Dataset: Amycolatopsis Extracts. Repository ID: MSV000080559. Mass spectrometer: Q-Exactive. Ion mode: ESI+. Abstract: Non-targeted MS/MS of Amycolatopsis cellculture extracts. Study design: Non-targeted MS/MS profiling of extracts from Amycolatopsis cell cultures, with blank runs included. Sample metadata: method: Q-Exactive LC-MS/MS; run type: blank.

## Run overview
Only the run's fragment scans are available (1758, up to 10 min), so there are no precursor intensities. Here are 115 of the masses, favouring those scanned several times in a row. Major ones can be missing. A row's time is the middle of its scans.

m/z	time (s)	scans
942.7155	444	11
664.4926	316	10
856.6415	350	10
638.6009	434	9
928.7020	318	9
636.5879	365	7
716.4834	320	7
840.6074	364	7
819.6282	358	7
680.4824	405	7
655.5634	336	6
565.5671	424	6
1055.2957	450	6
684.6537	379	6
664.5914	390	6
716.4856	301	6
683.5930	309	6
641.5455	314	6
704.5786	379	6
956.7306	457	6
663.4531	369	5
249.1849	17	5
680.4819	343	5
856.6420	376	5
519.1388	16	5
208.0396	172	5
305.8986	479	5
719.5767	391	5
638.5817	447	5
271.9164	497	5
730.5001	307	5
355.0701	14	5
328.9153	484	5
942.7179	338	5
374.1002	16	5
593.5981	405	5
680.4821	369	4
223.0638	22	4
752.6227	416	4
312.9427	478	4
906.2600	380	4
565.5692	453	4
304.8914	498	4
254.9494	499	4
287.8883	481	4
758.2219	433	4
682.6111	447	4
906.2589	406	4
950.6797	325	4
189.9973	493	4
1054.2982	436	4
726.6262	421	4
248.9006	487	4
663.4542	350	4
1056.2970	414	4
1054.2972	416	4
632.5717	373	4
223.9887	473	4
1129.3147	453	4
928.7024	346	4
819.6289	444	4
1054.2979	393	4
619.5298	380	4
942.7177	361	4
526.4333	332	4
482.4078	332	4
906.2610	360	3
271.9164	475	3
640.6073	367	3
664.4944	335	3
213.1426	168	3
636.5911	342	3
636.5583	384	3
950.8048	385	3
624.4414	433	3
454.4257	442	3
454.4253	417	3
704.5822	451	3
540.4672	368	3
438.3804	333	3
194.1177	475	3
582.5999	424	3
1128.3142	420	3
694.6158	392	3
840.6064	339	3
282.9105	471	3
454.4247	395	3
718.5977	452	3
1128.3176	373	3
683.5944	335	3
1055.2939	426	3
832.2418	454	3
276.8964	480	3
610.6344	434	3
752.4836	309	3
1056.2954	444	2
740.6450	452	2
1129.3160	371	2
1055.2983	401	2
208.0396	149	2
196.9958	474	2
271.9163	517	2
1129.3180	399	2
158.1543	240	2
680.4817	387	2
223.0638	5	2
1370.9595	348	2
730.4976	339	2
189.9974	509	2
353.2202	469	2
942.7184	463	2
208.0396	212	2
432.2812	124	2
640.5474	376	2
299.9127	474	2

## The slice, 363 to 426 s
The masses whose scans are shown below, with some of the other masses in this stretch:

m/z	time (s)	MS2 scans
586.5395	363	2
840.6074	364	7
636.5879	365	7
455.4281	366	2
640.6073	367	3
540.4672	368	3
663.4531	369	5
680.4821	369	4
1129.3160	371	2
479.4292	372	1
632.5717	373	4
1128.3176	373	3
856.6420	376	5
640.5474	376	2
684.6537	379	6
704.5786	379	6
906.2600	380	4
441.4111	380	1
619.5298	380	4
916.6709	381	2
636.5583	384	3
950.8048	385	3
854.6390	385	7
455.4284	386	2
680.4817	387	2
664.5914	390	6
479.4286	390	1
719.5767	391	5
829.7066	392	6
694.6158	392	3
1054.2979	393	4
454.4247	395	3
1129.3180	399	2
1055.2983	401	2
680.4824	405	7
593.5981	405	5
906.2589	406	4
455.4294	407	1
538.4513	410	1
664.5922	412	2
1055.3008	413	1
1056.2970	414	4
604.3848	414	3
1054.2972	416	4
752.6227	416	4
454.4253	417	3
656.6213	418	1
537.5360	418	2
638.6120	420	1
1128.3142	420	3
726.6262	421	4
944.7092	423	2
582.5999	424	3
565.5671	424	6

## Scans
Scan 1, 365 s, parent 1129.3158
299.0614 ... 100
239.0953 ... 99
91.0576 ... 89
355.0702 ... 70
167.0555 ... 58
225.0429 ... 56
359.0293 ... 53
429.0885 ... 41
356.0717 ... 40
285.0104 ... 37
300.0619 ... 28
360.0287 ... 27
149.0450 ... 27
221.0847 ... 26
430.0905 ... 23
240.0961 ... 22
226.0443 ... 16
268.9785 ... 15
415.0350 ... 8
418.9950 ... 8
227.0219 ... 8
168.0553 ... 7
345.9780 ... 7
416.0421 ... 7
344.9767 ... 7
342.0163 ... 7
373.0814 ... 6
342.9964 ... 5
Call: Reads as siloxane background ion.

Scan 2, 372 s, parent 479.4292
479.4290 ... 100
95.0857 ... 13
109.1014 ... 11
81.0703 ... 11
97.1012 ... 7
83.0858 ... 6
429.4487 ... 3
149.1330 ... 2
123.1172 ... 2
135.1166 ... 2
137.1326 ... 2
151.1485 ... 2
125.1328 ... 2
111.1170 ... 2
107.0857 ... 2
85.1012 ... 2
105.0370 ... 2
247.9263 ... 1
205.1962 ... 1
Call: Best ion formula, uncertain: C31H59OS+.
Peak assignments:
  81.0703 = C6H9+
  83.0858 = C6H11+
  85.1012 = C6H13+
  95.0857 = C7H11+
  97.1012 = C7H13+
  105.0370 = C4H9OS+
  107.0857 = C8H11+
  109.1014 = C8H13+
  111.1170 = C8H15+
  123.1172 = C9H15+
  125.1328 = C9H17+
  135.1166 = C10H15+
  137.1326 = C10H17+
  149.1330 = C11H17+
  151.1485 = C11H19+
  205.1962 = C15H25+
  429.4487 = C31H57+
  479.4290 = C31H59OS+ (precursor)

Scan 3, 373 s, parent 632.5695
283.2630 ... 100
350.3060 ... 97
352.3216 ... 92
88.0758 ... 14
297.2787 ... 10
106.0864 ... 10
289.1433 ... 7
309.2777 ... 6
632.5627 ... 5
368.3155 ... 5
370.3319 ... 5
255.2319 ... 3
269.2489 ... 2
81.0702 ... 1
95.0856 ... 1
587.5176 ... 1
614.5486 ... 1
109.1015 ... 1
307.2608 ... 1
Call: By mass alone: 106.0864 C4H12NO2+, 88.0758 C4H10NO+.

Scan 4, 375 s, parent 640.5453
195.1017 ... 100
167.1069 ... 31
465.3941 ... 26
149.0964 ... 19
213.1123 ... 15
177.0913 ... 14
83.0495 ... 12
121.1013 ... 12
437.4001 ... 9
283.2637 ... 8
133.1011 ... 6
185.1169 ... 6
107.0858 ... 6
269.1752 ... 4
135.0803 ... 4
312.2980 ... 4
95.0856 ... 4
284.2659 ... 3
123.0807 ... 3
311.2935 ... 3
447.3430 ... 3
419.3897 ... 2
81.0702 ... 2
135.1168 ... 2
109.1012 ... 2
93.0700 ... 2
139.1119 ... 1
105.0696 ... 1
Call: By mass alone: 133.1011 C10H13+, 121.1013 C9H13+, 107.0858 C8H11+. Ranked ion formulas (unconfirmed): C38H75NO4P+, score 0.08.

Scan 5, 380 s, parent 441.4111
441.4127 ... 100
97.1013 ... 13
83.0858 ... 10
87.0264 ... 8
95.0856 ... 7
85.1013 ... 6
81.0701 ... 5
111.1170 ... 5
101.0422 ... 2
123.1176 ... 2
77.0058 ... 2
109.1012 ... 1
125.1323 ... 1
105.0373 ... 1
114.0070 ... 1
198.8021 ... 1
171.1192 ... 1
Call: Best ion formula, uncertain: C28H57OS+.
Peak assignments:
  77.0058 = C2H5OS+
  81.0701 = C6H9+
  83.0858 = C6H11+
  85.1013 = C6H13+
  87.0264 = C4H7S+
  95.0856 = C7H11+
  97.1013 = C7H13+
  101.0422 = C5H9S+
  105.0373 = C4H9OS+
  109.1012 = C8H13+
  111.1170 = C8H15+
  123.1176 = C9H15+
  125.1323 = C9H17+
  441.4127 = C28H57OS+ (precursor)

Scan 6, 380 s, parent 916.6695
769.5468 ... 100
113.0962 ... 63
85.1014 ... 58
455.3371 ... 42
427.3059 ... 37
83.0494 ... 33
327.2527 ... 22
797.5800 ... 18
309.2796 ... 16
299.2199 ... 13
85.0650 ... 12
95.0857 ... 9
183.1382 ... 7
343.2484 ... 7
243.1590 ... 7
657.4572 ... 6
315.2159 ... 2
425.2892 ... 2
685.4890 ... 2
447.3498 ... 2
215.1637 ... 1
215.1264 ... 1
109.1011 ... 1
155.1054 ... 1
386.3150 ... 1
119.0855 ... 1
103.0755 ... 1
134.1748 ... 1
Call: By mass alone: 95.0857 C7H11+, 85.1014 C6H13+.

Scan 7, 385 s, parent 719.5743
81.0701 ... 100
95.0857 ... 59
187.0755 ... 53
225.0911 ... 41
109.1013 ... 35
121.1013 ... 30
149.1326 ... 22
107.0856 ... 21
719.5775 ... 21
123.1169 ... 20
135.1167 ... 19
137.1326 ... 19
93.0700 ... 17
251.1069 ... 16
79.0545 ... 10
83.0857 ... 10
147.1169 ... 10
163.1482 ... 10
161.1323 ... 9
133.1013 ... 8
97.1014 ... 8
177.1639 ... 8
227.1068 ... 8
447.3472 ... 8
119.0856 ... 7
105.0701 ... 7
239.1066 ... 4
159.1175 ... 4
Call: Tentatively Dihydromenaquinone-8, CC(C)=CCCC(C)=CCCC(C)=CCCC(C)=CCCC(C)=CCCC(C)=CCCC(C)CCCC(C)=CCC1=C(C)C(=O)c2ccccc2C1=O or a related isomer (C51H74O2, [M+H]+). Class: Prenol lipids.
Peak assignments:
  79.0545 = C6H7+
  81.0701 = C6H9+
  83.0857 = C6H11+
  93.0700 = C7H9+
  95.0857 = C7H11+
  97.1014 = C7H13+
  105.0701 = C8H9+
  107.0856 = C8H11+
  109.1013 = C8H13+
  119.0856 = C9H11+
  121.1013 = C9H13+
  123.1169 = C9H15+
  133.1013 = C10H13+
  135.1167 = C10H15+
  137.1326 = C10H17+
  147.1169 = C11H15+
  149.1326 = C11H17+
  161.1323 = C12H17+
  163.1482 = C12H19+
  177.1639 = C13H21+
  187.0755 = C12H11O2+
  225.0911 = C15H13O2+
  227.1068 = C15H15O2+
  239.1066 = C16H15O2+
  251.1069 = C17H15O2+
  719.5775 = C51H75O2+ (precursor)
Candidates for C51H74O2 [M+H]+, with the chance of each:
  15% Dihydromenaquinone-8, CC(C)=CCCC(C)=CCCC(C)=CCCC(C)=CCCC(C)=CCCC(C)=CCCC(C)CCCC(C)=CCC1=C(C)C(=O)c2ccccc2C1=O
  85% something else

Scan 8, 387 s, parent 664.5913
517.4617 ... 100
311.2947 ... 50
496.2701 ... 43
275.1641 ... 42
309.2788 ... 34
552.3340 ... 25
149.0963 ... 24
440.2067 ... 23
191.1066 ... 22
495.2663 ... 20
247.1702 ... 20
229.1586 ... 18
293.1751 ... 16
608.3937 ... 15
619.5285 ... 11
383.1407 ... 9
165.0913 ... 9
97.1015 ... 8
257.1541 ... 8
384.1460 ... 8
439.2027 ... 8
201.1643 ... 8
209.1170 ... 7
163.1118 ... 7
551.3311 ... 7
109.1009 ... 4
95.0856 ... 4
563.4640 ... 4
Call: C41H78NO5+; most likely C41H74O5 as [M+NH4]+. No structure assigned. This scan alone may not settle the call.
Peak assignments:
  97.1015 = C7H13+
  109.1009 = C8H13+
  149.0963 = C10H13O+
  163.1118 = C11H15O+
  165.0913 = C10H13O2+
  191.1066 = C12H15O2+
  201.1643 = C15H21+
  209.1170 = C12H17O3+
  229.1586 = C16H21O+
  247.1702 = C16H23O2+
  257.1541 = C17H21O2+
  275.1641 = C17H23O3+
  293.1751 = C17H25O4+
  309.2788 = C20H37O2+
  311.2947 = C20H39O2+
  517.4617 = C34H61O3+
  619.5285 = C39H71O5+

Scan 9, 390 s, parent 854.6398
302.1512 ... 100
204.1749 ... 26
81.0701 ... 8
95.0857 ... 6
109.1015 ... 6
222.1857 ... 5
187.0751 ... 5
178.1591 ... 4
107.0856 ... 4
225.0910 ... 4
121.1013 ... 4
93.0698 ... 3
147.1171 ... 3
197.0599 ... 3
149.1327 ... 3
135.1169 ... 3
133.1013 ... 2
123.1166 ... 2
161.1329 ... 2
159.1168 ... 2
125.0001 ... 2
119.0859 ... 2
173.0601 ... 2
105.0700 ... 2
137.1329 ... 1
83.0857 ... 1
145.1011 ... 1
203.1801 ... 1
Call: By mass alone: 109.1015 C8H13+, 95.0857 C7H11+, 81.0701 C6H9+.

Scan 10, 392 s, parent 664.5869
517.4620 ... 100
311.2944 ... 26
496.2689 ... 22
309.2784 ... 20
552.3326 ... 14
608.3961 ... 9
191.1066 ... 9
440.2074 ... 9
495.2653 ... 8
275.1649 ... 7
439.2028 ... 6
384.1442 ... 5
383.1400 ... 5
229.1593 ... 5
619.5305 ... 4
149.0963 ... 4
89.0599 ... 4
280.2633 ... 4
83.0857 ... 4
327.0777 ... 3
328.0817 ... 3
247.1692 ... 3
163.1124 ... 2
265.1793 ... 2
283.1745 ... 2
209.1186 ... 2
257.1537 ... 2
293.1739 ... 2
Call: Best ion formula, uncertain: C41H78NO5+.
Peak assignments:
  149.0963 = C10H13O+
  191.1066 = C12H15O2+
  229.1593 = C16H21O+
  275.1649 = C17H23O3+
  309.2784 = C20H37O2+
  311.2944 = C20H39O2+
  517.4620 = C34H61O3+
  619.5305 = C39H71O5+

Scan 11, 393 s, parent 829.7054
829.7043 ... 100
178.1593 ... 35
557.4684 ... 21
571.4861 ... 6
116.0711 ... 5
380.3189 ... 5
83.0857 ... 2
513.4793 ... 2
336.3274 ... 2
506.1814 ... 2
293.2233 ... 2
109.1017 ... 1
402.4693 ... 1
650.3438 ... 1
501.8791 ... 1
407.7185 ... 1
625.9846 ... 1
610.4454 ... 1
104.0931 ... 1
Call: By mass alone: 116.0711 C5H10NO2+, 83.0857 C6H11+.

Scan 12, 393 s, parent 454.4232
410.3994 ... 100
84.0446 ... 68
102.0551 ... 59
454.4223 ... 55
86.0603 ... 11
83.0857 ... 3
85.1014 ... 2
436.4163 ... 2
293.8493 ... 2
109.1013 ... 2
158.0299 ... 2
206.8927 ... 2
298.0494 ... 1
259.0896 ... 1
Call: Ranked ion formulas (unconfirmed): C28H56NO3+, score 0.84. Top candidate: [M+H]+ of C28H55NO3. Assuming C28H56NO3+: fragment formulas: 410.3994 C26H52NO2+, 102.0551 C4H8NO2+, 86.0603 C4H8NO+, 84.0446 C4H6NO+.

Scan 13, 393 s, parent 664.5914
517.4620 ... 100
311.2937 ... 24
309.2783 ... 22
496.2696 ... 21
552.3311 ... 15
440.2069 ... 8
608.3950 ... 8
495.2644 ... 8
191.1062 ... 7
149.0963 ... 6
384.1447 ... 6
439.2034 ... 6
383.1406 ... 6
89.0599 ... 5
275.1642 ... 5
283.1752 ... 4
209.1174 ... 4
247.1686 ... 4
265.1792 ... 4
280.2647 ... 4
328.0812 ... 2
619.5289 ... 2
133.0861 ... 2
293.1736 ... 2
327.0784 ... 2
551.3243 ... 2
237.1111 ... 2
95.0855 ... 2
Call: Best ion formula, uncertain: C41H78NO5+.
Peak assignments:
  149.0963 = C10H13O+
  191.1062 = C12H15O2+
  275.1642 = C17H23O3+
  309.2783 = C20H37O2+
  311.2937 = C20H39O2+
  517.4620 = C34H61O3+

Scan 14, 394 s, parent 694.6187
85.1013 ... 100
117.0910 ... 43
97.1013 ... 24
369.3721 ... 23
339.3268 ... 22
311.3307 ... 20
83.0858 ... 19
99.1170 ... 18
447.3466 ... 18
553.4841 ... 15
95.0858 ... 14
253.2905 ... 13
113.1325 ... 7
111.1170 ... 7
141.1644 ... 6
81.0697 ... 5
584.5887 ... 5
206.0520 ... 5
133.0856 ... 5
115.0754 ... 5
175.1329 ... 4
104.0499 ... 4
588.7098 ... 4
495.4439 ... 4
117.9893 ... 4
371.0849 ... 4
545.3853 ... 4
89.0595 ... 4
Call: C39H84NO8+; most likely C39H80O8 as [M+NH4]+. No structure assigned. Class: Organooxygen compounds.
Peak assignments:
  81.0697 = C6H9+
  83.0858 = C6H11+
  85.1013 = C6H13+
  95.0858 = C7H11+
  97.1013 = C7H13+
  99.1170 = C7H15+
  111.1170 = C8H15+
  113.1325 = C8H17+
  115.0754 = C6H11O2+
  117.0910 = C6H13O2+
  141.1644 = C10H21+
  175.1329 = C9H19O3+
  253.2905 = C18H37+
  311.3307 = C21H43O+
  339.3268 = C22H43O2+
  369.3721 = C24H49O2+
Candidates for C39H80O8 [M+NH4]+, with the chance of each:
  19% CCCCCCCCCCCCCCCCCCOCC(C)OCC(C)OCC(C)OCC(C)OCC(C)OCC(C)OCC(C)O (in silico)
  7% CCCCCCCCCCCCCCCCCCOC(C)COC(C)COC(C)COC(C)COC(C)COC(C)COC(C)CO
  74% something else

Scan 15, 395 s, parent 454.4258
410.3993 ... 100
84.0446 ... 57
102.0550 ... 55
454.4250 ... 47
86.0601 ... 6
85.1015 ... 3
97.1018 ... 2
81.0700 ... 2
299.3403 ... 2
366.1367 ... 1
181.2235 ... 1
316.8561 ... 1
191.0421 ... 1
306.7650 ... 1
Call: Ranked ion formulas (unconfirmed): C28H56NO3+, score 0.89. Top candidate: [M+H]+ of C28H55NO3. Assuming C28H56NO3+: fragments: 410.3993 C26H52NO2+, 102.0550 C4H8NO2+, 86.0601 C4H8NO+, 84.0446 C4H6NO+.

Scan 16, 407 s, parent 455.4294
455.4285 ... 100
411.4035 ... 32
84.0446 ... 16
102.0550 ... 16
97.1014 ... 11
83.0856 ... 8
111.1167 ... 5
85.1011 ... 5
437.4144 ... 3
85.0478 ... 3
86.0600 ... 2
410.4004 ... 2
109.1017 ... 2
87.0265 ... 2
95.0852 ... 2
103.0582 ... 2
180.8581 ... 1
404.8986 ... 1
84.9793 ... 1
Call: By mass alone: 111.1167 C8H15+, 109.1017 C8H13+, 102.0550 C4H8NO2+, 97.1014 C7H13+, 95.0852 C7H11+, 86.0600 C4H8NO+, 85.1011 C6H13+, 84.0446 C4H6NO+, 83.0856 C6H11+.

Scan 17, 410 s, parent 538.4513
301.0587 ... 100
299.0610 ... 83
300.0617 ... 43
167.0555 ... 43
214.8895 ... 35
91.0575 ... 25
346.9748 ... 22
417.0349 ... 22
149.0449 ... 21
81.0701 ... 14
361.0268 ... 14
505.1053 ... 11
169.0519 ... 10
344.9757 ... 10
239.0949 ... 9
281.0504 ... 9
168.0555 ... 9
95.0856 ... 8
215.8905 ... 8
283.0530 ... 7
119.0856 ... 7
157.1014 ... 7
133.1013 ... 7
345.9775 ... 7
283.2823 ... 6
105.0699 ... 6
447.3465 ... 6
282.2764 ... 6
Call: By mass alone: 157.1014 C12H13+, 133.1013 C10H13+, 119.0856 C9H11+, 105.0699 C8H9+, 95.0856 C7H11+, 81.0701 C6H9+.

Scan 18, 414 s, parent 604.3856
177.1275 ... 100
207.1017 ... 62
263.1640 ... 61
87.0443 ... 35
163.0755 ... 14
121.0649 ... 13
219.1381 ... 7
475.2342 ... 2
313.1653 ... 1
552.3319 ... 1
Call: [M+NH4]+ of C34H50O8, probably Cc1cc(CCC(=O)OCCOCCOCCOC(=O)CCc2cc(C)c(O)c(C(C)(C)C)c2)cc(C(C)(C)C)c1O. Class: Benzene and substituted derivatives.
Peak assignments:
  87.0443 = C4H7O2+
  121.0649 = C8H9O+
  163.0755 = C10H11O2+
  177.1275 = C12H17O+
  207.1017 = C12H15O3+
  219.1381 = C14H19O2+
  263.1640 = C16H23O3+
Candidates for C34H50O8 [M+NH4]+, with the chance of each:
  85% Cc1cc(CCC(=O)OCCOCCOCCOC(=O)CCc2cc(C)c(O)c(C(C)(C)C)c2)cc(C(C)(C)C)c1O
  15% something else

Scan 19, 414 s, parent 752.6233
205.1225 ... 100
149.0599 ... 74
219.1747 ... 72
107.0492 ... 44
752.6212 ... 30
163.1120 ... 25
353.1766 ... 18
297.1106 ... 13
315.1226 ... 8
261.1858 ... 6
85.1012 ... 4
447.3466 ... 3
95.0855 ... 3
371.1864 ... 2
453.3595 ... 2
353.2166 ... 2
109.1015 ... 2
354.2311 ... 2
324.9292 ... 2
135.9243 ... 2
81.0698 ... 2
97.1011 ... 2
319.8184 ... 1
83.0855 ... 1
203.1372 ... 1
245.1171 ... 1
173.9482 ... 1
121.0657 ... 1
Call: Best ion formula, uncertain: C48H82NO5+.
Peak assignments:
  107.0492 = C7H7O+
  149.0599 = C9H9O2+
  163.1120 = C11H15O+
  205.1225 = C13H17O2+
  219.1747 = C15H23O+
  261.1858 = C17H25O2+
  297.1106 = C18H17O4+
  315.1226 = C18H19O5+
  353.1766 = C22H25O4+
  752.6212 = C48H82NO5+ (precursor)

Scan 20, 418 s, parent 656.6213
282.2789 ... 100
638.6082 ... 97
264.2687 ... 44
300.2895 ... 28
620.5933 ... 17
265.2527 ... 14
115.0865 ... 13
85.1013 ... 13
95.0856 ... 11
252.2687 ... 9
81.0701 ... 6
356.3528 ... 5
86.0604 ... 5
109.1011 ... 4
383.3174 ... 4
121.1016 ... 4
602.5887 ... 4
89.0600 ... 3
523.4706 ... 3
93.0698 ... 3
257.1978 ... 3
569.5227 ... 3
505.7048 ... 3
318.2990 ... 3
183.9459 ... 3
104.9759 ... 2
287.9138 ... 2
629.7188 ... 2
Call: Tentatively the lipid Cer 40:0;O4 (C40H81NO5, [M+H]+).
Peak assignments:
  81.0701 = C6H9+
  85.1013 = C6H13+
  86.0604 = C4H8NO+
  95.0856 = C7H11+
  109.1011 = C8H13+
  121.1016 = C9H13+
  252.2687 = C17H34N+
  264.2687 = C18H34N+
  265.2527 = C18H33O+
  282.2789 = C18H36NO+
  300.2895 = C18H38NO2+
  356.3528 = C22H46NO2+
  638.6082 = C40H80NO4+

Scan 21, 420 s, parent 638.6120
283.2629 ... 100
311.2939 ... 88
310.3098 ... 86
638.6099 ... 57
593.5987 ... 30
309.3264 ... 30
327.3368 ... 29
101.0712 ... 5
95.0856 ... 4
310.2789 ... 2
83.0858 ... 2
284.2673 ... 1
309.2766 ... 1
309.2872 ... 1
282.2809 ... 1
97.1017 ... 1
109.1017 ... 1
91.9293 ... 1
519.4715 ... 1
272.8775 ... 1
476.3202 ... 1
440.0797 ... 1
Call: Best ion formula, uncertain: C40H80NO4+. Another ion of the same compound would help confirm this.
Peak assignments:
  95.0856 = C7H11+
  283.2629 = C18H35O2+
  310.3098 = C20H40NO+
  311.2939 = C20H39O2+
  638.6099 = C40H80NO4+ (precursor)

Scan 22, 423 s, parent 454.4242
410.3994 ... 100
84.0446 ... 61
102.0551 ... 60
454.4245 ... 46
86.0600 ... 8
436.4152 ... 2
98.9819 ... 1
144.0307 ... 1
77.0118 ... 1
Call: Formula only (level 4): C28H55NO3, [M+H]+.
Peak assignments:
  84.0446 = C4H6NO+
  86.0600 = C4H8NO+
  102.0551 = C4H8NO2+
  410.3994 = C26H52NO2+
  454.4245 = C28H56NO3+ (precursor)

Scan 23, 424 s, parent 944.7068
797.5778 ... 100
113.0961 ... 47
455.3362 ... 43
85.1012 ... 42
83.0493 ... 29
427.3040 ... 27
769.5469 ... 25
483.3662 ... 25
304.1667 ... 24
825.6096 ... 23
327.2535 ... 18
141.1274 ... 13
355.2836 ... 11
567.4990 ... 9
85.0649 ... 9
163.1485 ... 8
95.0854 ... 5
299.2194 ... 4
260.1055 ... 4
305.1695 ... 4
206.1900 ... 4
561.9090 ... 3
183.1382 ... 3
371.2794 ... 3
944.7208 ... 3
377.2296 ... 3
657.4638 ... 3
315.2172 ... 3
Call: Best ion formula, uncertain: C52H98NO13+.
Peak assignments:
  83.0493 = C5H7O+
  85.0649 = C5H9O+
  85.1012 = C6H13+
  95.0854 = C7H11+
  113.0961 = C7H13O+
  141.1274 = C9H17O+
  163.1485 = C12H19+
  304.1667 = C18H24O4+•
  327.2535 = C19H35O4+
  355.2836 = C21H39O4+
  427.3040 = C24H43O6+
  455.3362 = C26H47O6+
  567.4990 = C35H67O5+
  769.5469 = C43H77O11+
  797.5778 = C45H81O11+
  825.6096 = C47H85O11+
Candidates for C52H94O13 [M+NH4]+, with the chance of each:
  13% CCCCCCC(=O)OCC(COCC(COC(=O)CCCCCC)(COC(=O)CCCCCC)COC(=O)CCCCCC)(COC(=O)CCCCCC)COC(=O)CCCCCC
  87% something else

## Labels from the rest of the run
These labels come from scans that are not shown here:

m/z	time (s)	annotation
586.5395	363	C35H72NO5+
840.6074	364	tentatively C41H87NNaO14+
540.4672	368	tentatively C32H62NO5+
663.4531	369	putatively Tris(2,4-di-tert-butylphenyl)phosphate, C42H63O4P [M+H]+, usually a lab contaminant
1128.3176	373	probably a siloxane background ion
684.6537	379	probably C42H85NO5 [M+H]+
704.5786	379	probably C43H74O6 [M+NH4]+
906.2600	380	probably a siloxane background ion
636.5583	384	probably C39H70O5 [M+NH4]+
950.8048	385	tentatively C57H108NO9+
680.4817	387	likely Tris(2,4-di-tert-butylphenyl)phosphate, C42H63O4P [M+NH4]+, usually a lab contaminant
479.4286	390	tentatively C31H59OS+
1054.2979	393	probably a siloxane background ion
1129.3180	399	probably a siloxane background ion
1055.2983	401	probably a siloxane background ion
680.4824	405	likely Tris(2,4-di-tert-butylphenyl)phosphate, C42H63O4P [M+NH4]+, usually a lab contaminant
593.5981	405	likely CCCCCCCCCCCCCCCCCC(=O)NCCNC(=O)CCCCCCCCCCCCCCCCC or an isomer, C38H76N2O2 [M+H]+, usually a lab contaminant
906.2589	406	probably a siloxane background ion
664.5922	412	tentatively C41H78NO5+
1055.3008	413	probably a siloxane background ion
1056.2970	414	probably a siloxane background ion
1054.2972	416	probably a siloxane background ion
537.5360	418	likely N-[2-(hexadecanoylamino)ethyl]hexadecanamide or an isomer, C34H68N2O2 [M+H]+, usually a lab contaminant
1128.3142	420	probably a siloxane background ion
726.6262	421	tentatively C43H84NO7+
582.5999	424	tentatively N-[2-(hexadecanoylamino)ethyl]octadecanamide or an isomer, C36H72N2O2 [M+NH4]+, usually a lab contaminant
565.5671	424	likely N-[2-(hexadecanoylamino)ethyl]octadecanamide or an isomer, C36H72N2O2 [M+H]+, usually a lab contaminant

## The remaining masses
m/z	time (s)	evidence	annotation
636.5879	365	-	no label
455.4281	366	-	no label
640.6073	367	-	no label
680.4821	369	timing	probably [M+NH4]+ of the molecule that gives 663.4531 (putatively Tris(2,4-di-tert-butylphenyl)phosphate), usually a lab contaminant
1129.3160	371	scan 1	probably a siloxane background ion
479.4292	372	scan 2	tentatively C31H59OS+
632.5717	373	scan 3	no label
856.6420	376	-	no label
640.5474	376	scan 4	no label
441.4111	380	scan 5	tentatively C28H57OS+
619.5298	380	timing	probably [M+H]+ of the molecule that gives 636.5583 (C39H70O5)
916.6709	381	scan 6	no label
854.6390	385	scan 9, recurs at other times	no label (perhaps background, or a peak's tail)
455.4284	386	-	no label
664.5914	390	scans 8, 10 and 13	probably C41H74O5 [M+NH4]+
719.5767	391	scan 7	tentatively Dihydromenaquinone-8 or an isomer, C51H74O2 [M+H]+
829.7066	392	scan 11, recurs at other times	no label (perhaps background, or a peak's tail)
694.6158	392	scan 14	probably C39H80O8 [M+NH4]+
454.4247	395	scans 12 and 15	no label
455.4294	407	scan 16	no label
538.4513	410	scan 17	no label
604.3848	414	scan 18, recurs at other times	likely Cc1cc(CCC(=O)OCCOCCOCCOC(=O)CCc2cc(C)c(O)c(C(C)(C)C)c2)cc(C(C)(C)C)c1O, C34H50O8 [M+NH4]+, usually a lab contaminant (perhaps background, or a peak's tail)
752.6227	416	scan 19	tentatively C48H82NO5+
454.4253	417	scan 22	probably C28H55NO3 [M+H]+
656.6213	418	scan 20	tentatively Cer 40:0;O4, C40H81NO5 [M+H]+
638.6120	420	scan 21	tentatively C40H80NO4+
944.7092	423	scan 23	tentatively C52H98NO13+

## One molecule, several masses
- At 369 s, 2 masses probably come from one molecule, putatively Tris(2,4-di-tert-butylphenyl)phosphate (C42H63O4P), usually a lab contaminant: 663.4531 [M+H]+ and 680.4821 [M+NH4]+.
- At 384 s, 2 masses probably come from one molecule, C39H70O5: 636.5583 [M+NH4]+ and 619.5298 [M+H]+.